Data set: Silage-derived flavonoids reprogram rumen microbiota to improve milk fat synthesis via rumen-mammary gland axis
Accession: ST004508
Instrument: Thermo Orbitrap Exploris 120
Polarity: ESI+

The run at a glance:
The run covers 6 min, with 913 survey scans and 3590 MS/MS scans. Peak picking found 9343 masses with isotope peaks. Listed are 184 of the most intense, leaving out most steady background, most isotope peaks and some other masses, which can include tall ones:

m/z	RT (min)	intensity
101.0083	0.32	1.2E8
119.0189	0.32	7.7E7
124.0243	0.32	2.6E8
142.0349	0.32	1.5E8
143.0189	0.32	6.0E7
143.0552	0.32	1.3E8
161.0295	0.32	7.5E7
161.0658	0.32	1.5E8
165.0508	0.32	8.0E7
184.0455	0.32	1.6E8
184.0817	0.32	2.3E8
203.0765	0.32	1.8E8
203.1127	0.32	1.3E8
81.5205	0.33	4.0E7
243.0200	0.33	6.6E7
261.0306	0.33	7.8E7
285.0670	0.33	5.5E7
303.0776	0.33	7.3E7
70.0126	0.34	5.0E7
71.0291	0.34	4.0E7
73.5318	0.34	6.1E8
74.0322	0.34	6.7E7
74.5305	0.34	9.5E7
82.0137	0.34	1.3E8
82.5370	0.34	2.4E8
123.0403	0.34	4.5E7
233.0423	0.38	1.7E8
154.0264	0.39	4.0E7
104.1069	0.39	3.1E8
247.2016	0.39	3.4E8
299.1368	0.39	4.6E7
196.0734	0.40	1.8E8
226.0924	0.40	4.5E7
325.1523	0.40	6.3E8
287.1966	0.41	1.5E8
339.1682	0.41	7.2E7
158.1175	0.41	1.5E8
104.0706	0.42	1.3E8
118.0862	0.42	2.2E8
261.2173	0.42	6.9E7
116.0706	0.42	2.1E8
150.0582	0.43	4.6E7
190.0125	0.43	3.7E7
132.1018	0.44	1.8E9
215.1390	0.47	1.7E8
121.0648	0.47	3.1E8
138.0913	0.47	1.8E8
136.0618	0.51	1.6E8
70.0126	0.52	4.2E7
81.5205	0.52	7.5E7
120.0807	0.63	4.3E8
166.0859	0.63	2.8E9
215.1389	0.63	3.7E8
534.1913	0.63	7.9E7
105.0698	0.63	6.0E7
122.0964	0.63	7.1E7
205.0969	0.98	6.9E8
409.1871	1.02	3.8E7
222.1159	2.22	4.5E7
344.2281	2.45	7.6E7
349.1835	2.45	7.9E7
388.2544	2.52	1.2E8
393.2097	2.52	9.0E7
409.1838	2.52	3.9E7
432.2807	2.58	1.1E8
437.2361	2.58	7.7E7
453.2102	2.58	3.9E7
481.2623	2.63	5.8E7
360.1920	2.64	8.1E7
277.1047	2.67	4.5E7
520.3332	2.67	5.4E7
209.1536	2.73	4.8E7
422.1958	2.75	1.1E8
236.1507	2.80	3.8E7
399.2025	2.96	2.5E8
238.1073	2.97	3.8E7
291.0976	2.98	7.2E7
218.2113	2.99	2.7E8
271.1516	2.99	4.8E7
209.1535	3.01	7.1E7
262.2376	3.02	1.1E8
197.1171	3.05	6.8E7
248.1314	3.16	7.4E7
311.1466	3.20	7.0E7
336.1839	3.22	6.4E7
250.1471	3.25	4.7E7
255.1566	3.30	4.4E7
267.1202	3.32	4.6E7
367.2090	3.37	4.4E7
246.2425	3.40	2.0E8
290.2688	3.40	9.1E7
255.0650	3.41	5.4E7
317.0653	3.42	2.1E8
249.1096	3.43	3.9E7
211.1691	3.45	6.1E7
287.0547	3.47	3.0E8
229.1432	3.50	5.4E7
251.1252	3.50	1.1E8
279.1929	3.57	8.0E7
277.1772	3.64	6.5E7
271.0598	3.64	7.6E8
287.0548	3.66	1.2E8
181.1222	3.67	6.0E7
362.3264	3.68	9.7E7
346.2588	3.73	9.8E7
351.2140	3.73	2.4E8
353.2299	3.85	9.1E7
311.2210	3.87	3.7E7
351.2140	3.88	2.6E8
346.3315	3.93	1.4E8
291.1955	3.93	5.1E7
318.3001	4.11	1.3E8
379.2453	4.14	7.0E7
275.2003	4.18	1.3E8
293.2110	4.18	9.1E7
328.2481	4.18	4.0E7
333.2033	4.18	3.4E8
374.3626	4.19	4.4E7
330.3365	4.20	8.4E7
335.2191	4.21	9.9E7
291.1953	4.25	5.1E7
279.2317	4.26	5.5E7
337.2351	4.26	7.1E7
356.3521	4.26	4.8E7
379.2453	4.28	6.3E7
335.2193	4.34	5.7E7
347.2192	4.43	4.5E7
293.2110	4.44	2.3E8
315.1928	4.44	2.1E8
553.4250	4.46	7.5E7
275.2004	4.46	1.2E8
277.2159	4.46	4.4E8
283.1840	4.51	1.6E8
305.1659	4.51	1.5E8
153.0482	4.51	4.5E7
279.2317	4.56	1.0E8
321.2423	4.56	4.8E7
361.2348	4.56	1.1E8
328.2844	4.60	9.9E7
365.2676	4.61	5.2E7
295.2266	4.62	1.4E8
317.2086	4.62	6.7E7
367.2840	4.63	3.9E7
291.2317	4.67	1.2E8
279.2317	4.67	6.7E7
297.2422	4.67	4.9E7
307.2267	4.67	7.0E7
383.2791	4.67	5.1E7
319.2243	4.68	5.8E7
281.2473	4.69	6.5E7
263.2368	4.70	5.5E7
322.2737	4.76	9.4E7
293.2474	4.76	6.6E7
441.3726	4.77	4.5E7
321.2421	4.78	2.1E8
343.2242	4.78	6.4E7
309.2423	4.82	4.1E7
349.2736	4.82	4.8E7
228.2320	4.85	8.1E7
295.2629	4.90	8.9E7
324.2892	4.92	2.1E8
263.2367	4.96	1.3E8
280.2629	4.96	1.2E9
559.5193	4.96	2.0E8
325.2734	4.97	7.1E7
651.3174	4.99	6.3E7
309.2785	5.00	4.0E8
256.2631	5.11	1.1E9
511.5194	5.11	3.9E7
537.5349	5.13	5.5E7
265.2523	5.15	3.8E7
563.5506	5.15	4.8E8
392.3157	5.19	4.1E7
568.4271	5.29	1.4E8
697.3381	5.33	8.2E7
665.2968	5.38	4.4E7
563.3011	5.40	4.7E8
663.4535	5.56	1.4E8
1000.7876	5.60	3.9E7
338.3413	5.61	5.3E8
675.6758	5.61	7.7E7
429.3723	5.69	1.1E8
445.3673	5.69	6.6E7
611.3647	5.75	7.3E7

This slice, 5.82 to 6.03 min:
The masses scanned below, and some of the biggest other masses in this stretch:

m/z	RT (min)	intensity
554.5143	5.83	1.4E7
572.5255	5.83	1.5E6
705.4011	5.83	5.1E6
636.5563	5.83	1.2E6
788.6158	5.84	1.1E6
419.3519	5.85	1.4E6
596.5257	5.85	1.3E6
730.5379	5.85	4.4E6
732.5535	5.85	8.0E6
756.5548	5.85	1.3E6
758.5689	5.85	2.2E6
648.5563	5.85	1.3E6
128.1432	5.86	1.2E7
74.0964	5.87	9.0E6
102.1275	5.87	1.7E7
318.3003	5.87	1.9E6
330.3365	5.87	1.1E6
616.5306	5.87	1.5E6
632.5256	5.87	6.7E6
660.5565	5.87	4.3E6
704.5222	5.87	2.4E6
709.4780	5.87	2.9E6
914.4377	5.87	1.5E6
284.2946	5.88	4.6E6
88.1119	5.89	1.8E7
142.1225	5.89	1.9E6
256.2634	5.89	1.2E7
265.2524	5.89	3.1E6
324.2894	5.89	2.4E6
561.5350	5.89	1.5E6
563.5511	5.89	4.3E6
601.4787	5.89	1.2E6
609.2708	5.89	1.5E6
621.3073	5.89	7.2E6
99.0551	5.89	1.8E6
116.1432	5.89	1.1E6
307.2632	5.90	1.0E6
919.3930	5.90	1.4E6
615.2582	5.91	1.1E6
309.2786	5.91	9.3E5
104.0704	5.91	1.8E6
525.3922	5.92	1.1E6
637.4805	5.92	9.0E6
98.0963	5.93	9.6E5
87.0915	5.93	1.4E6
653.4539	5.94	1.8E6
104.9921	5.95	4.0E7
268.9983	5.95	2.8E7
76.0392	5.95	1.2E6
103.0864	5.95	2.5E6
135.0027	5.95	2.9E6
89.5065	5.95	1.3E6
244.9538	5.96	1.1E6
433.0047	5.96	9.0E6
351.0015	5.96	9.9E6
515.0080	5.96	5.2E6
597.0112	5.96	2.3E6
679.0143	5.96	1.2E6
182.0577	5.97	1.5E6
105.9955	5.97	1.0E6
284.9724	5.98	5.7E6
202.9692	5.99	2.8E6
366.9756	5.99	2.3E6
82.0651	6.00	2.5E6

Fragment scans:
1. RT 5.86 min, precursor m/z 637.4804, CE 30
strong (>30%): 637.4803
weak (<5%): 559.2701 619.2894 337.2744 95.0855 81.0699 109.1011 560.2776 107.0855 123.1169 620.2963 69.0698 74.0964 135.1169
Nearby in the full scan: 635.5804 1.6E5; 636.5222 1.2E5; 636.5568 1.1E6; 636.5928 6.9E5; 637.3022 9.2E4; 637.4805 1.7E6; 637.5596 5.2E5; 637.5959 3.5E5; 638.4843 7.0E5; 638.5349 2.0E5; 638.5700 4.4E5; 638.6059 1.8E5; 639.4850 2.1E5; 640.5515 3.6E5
Composition C39H66NaO5+; not identified further. Likely class: Glycerolipids. This ion alone may not settle the call.
Annotated peaks:
  69.0698 C5H9+
  81.0699 C6H9+
  95.0855 C7H11+
  107.0855 C8H11+
  109.1011 C8H13+
  123.1169 C9H15+
  135.1169 C10H15+
  337.2744 C21H37O3+
  637.4803 C39H66NaO5+ precursor

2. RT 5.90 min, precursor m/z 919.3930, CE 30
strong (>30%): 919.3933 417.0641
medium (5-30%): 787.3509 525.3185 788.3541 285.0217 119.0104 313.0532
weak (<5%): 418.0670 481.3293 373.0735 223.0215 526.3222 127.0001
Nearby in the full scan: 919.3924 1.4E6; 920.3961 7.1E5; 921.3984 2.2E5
C44H64NaO19+; most likely C44H64O19 as [M+Na]+. No structure assigned.
Annotated peaks:
  119.0104 C5H4NaO2+
  127.0001 C3H4NaO4+
  223.0215 C8H8NaO6+
  285.0217 C9H10NaO9+
  313.0532 C11H14NaO9+
  373.0735 C13H18NaO11+
  417.0641 C14H18NaO13+
  481.3293 C29H46NaO4+
  525.3185 C30H46NaO6+
  787.3509 C39H56NaO15+
  919.3933 C44H64NaO19+ precursor

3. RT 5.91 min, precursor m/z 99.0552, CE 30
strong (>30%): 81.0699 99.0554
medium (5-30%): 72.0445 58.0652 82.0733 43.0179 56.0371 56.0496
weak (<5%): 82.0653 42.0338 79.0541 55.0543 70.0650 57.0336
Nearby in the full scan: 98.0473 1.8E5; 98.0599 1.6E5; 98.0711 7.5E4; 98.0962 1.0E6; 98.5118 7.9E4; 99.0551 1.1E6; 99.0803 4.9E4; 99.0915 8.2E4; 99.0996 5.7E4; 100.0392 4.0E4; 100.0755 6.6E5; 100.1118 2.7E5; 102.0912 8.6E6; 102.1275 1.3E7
Best ion formula, uncertain: C4H7N2O+. The call may need more than this one scan.

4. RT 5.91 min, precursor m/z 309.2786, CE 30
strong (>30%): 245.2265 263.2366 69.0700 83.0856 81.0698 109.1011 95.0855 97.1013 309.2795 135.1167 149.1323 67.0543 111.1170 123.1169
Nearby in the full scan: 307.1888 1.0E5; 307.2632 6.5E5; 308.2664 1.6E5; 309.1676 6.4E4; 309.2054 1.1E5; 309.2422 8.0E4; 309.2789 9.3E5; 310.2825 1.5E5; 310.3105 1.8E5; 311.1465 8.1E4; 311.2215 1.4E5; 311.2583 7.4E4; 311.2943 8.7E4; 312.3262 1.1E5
Composition C20H37O2+; not identified further. Likely class: Fatty Acyls.
Annotated peaks:
  67.0543 C5H7+
  69.0700 C5H9+
  81.0698 C6H9+
  83.0856 C6H11+
  95.0855 C7H11+
  97.1013 C7H13+
  109.1011 C8H13+
  111.1170 C8H15+
  123.1169 C9H15+
  135.1167 C10H15+
  149.1323 C11H17+
  245.2265 C18H29+
  263.2366 C18H31O+ (C2H6O lost)
  309.2795 C20H37O2+ precursor

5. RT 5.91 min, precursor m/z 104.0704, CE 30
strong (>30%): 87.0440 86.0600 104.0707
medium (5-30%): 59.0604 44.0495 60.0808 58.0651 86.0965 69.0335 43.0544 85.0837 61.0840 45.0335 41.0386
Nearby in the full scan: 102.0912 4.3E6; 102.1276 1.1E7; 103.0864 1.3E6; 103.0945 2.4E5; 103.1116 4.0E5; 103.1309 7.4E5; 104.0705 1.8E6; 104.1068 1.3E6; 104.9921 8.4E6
Composition C4H10NO2+; not identified further. Likely class: Carboxylic acids and derivatives.
Annotated peaks:
  41.0386 C3H5+ (CH5NO2 lost)
  43.0544 C3H7+ (CH3NO2 lost)
  44.0495 C2H6N+ (C2H4O2 lost)
  45.0335 C2H5O+ (C2H5NO lost)
  58.0651 C3H8N+ (CH2O2 lost)
  60.0808 C3H10N+ (CO2 lost)
  69.0335 C4H5O+ (H2O + NH3 lost)
  86.0600 C4H8NO+ (H2O lost)
  87.0440 C4H7O2+ (NH3 lost)
  104.0707 C4H10NO2+ precursor

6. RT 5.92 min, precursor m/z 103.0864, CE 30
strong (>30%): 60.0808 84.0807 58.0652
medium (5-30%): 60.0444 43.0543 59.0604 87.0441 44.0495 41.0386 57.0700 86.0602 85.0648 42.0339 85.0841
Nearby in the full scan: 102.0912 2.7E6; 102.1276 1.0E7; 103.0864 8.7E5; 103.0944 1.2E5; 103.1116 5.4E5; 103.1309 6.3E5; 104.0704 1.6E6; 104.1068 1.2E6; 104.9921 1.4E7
C4H11N2O+; most likely C4H10N2O as [M+H]+. No structure assigned. The spectrum may be mixed.
Annotated peaks:
  41.0386 C3H5+ (CH6N2O lost)
  42.0339 C2H4N+ (C2H7NO lost)
  43.0543 C3H7+ (CH4N2O lost)
  44.0495 C2H6N+ (C2H5NO lost)
  58.0652 C3H8N+ (CH3NO lost)
  59.0604 C2H7N2+ (C2H4O lost)
  60.0444 C2H6NO+ (C2H5N lost)
  60.0808 C3H10N+ (HNCO lost)
  86.0602 C4H8NO+ (NH3 lost)

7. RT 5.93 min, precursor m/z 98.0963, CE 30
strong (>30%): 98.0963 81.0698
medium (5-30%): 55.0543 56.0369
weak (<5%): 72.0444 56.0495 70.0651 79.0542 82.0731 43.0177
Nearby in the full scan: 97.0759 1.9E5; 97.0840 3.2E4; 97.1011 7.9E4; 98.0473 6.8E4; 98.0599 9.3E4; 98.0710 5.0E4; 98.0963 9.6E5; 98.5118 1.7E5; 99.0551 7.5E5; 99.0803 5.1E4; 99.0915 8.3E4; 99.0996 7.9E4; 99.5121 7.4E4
Composition C6H12N+; not identified further. May be an in-source fragment.
Annotated peaks:
  55.0543 C4H7+ (C2H5N lost)
  56.0495 C3H6N+ (C3H6 lost)
  81.0698 C6H9+ (NH3 lost)
  98.0963 C6H12N+ precursor

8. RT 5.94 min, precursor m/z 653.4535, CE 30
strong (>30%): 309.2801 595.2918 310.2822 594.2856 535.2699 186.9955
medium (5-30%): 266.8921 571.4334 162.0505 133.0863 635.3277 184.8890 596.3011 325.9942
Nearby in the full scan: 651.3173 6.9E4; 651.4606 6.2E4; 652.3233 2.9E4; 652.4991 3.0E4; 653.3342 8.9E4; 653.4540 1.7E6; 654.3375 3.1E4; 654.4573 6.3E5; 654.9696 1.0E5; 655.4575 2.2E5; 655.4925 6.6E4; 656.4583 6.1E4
Composition C39H66KO5+; not identified further. This ion alone may not settle the call.

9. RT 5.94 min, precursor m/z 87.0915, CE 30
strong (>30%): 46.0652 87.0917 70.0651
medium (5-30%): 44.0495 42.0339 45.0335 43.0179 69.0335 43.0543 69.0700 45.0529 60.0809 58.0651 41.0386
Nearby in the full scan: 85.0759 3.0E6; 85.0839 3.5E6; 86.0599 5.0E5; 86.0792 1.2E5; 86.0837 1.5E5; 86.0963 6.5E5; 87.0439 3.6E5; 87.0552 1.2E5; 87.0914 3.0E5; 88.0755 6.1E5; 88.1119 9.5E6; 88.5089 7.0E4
Composition C4H11N2+; not identified further.
Annotated peaks:
  41.0386 C3H5+ (CH6N2 lost)
  42.0339 C2H4N+ (C2H7N lost)
  43.0543 C3H7+ (CH4N2 lost)
  44.0495 C2H6N+ (C2H5N lost)
  46.0652 C2H8N+ (C2H3N lost)
  58.0651 C3H8N+ (CH3N lost)
  60.0809 C3H10N+ (HCN lost)
  70.0651 C4H8N+ (NH3 lost)
  87.0917 C4H11N2+ precursor

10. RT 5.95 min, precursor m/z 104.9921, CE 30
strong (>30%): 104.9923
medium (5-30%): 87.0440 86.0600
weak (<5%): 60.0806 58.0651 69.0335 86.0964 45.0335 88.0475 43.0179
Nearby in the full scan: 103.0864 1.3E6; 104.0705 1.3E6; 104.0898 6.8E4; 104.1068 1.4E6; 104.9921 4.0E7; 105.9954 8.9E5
Unknown.

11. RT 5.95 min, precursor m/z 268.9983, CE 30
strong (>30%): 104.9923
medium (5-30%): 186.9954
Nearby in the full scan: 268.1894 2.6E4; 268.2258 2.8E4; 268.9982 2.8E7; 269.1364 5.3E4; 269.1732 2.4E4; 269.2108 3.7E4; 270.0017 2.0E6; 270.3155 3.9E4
Probably not a sample metabolite as such: salt cluster ion, C6H9O6Na4+.

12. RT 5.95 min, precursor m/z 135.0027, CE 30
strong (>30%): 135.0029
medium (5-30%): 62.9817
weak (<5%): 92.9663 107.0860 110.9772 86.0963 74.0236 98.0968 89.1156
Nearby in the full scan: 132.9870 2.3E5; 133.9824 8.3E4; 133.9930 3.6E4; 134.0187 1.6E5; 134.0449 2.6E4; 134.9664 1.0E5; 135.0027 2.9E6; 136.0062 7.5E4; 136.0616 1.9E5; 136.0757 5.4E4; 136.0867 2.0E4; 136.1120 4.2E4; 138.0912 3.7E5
Unknown.

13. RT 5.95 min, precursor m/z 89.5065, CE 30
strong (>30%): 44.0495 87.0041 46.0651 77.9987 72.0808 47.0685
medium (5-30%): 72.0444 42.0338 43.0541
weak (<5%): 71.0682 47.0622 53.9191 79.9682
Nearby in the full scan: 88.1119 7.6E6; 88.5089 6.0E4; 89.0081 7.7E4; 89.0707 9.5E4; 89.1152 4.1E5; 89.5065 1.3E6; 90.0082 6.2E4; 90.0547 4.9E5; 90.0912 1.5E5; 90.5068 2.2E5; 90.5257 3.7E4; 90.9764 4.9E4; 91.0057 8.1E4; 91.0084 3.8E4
Not annotated. The spectrum may be mixed.

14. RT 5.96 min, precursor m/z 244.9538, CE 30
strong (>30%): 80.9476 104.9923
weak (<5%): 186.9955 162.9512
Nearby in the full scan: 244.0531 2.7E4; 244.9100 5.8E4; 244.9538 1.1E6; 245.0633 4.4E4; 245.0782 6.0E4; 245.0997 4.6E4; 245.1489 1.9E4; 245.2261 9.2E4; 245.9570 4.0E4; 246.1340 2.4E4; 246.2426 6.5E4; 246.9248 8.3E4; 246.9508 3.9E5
Likely inorganic or metal-containing ion.

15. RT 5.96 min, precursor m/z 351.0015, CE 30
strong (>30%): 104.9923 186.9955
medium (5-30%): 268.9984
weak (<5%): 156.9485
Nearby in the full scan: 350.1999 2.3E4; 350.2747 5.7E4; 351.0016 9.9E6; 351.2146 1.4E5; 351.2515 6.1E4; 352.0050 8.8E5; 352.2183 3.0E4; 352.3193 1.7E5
Probably not a sample metabolite as such: salt cluster ion, C8H12O8Na5+.

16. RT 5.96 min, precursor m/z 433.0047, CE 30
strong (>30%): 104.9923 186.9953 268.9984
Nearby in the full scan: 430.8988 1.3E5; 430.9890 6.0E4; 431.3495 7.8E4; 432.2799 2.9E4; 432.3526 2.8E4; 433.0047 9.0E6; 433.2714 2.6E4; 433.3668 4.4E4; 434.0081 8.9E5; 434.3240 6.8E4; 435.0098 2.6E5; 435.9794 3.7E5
Probably not a sample metabolite as such: salt cluster ion, C10H15O10Na6+.

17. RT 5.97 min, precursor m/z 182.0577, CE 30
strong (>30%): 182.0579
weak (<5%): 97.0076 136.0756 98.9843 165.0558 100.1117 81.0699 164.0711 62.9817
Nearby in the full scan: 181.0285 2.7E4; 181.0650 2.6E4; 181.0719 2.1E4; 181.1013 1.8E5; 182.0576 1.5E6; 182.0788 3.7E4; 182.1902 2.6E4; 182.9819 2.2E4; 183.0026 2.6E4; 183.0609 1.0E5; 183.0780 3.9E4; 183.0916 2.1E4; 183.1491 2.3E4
Composition C7H13KNO2+; not identified further. This ion alone may not settle the call.

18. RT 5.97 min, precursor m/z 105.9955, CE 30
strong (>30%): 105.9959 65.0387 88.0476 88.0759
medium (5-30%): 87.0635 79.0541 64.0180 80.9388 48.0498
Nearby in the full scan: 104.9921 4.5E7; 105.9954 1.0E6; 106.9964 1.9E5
No confident match or formula.

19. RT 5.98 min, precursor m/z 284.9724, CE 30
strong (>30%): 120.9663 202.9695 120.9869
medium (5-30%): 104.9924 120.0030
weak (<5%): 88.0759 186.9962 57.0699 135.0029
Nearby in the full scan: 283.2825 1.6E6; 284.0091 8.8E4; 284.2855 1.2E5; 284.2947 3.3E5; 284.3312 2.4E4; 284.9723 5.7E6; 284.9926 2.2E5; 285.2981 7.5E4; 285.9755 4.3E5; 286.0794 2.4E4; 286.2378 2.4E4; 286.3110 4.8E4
Likely inorganic or metal-containing ion.

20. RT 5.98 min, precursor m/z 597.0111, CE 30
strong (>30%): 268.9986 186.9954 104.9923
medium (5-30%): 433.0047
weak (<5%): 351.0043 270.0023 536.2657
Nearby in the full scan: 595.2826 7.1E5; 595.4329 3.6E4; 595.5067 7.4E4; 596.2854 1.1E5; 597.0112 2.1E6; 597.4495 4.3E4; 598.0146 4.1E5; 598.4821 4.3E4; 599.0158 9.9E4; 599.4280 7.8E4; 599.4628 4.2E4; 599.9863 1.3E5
Probably not a sample metabolite as such: salt cluster ion, C14H21O14Na8+.

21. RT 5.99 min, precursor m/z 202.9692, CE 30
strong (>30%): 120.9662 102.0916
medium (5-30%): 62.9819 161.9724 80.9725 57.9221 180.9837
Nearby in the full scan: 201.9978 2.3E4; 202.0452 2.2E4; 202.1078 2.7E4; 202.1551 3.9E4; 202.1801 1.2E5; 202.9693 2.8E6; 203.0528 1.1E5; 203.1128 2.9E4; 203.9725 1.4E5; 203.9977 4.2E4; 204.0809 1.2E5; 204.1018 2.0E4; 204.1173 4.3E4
Likely inorganic or metal-containing ion.

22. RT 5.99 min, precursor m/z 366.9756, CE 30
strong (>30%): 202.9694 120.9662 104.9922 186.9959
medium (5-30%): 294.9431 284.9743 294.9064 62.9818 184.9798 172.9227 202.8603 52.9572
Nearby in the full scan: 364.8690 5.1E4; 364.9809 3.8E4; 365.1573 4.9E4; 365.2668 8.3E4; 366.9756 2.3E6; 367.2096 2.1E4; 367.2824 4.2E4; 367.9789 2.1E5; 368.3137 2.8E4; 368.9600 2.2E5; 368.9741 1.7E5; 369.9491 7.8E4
Probably not a sample metabolite as such: salt cluster ion, C6H12O10PNa4+.

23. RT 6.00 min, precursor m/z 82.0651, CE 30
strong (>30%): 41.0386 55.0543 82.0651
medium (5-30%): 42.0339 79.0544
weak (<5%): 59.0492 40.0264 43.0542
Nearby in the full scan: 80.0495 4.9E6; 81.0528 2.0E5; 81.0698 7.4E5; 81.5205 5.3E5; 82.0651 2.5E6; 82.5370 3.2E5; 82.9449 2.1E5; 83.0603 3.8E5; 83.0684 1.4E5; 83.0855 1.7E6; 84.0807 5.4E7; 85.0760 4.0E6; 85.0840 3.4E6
Composition C5H8N+; not identified further.
Annotated peaks:
  41.0386 C3H5+ (C2H3N lost)
  42.0339 C2H4N+ (C3H4 lost)
  55.0543 C4H7+ (HCN lost)
  82.0651 C5H8N+ precursor

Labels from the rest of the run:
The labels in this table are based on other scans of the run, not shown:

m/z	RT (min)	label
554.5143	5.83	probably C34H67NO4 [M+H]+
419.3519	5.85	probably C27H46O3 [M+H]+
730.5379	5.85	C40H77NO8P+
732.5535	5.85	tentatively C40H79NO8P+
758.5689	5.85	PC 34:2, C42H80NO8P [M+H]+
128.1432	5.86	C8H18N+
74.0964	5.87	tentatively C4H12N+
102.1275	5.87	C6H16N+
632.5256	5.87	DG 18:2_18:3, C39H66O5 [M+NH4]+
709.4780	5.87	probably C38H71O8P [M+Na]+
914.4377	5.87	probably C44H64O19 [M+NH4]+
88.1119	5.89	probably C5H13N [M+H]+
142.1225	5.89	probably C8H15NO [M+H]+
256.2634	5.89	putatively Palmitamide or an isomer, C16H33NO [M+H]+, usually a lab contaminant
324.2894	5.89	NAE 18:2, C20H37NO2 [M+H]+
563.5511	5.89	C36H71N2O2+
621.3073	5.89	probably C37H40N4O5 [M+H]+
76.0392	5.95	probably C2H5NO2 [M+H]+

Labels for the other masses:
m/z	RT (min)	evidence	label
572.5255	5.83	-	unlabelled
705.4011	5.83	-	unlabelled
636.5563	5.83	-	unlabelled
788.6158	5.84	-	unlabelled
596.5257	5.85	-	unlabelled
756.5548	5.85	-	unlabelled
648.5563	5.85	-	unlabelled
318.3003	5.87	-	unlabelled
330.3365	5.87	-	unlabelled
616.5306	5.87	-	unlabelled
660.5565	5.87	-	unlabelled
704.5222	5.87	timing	probably [M+NH4]+ of the molecule that gives 709.4780 (C38H71O8P)
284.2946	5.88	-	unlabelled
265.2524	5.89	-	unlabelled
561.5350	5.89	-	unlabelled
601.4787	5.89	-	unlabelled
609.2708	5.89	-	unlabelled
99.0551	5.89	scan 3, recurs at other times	tentatively C4H7N2O+ (perhaps background, or a peak's tail)
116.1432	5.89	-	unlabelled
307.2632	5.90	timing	probably [M+H-NH3]+ of the molecule that gives 324.2894 (NAE 18:2)
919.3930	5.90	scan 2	probably C44H64O19 [M+Na]+
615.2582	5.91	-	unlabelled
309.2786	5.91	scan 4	C20H37O2+
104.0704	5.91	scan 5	C4H10NO2+
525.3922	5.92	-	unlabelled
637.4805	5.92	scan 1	probably C39H66NaO5+
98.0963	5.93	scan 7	probably C6H12N+
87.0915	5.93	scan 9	C4H11N2+
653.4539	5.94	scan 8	probably C39H66KO5+
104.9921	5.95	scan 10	unlabelled
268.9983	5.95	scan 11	probably a salt cluster ion
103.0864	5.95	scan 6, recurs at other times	probably C4H10N2O [M+H]+ (the spectrum may be mixed) (perhaps background, or a peak's tail)
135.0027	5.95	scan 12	unlabelled
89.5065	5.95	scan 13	unlabelled
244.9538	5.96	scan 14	probably an inorganic or metal-containing ion
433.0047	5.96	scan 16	probably a salt cluster ion
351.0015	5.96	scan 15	probably a salt cluster ion
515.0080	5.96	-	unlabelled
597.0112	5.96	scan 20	probably a salt cluster ion
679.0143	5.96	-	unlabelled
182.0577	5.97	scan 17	probably C7H13KNO2+
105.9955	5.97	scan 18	unlabelled
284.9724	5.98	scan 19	probably an inorganic or metal-containing ion
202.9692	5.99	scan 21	probably an inorganic or metal-containing ion
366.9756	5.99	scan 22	probably a salt cluster ion
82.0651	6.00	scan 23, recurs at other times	C5H8N+ (perhaps background, or a peak's tail)

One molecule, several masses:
- At 5.87 min, 2 masses probably come from one molecule, C38H71O8P: 709.4780 [M+Na]+ and 704.5222 [M+NH4]+.
- At 5.89 min, 2 masses probably come from one molecule, NAE 18:2 (C20H37NO2): 324.2894 [M+H]+ and 307.2632 [M+H-NH3]+.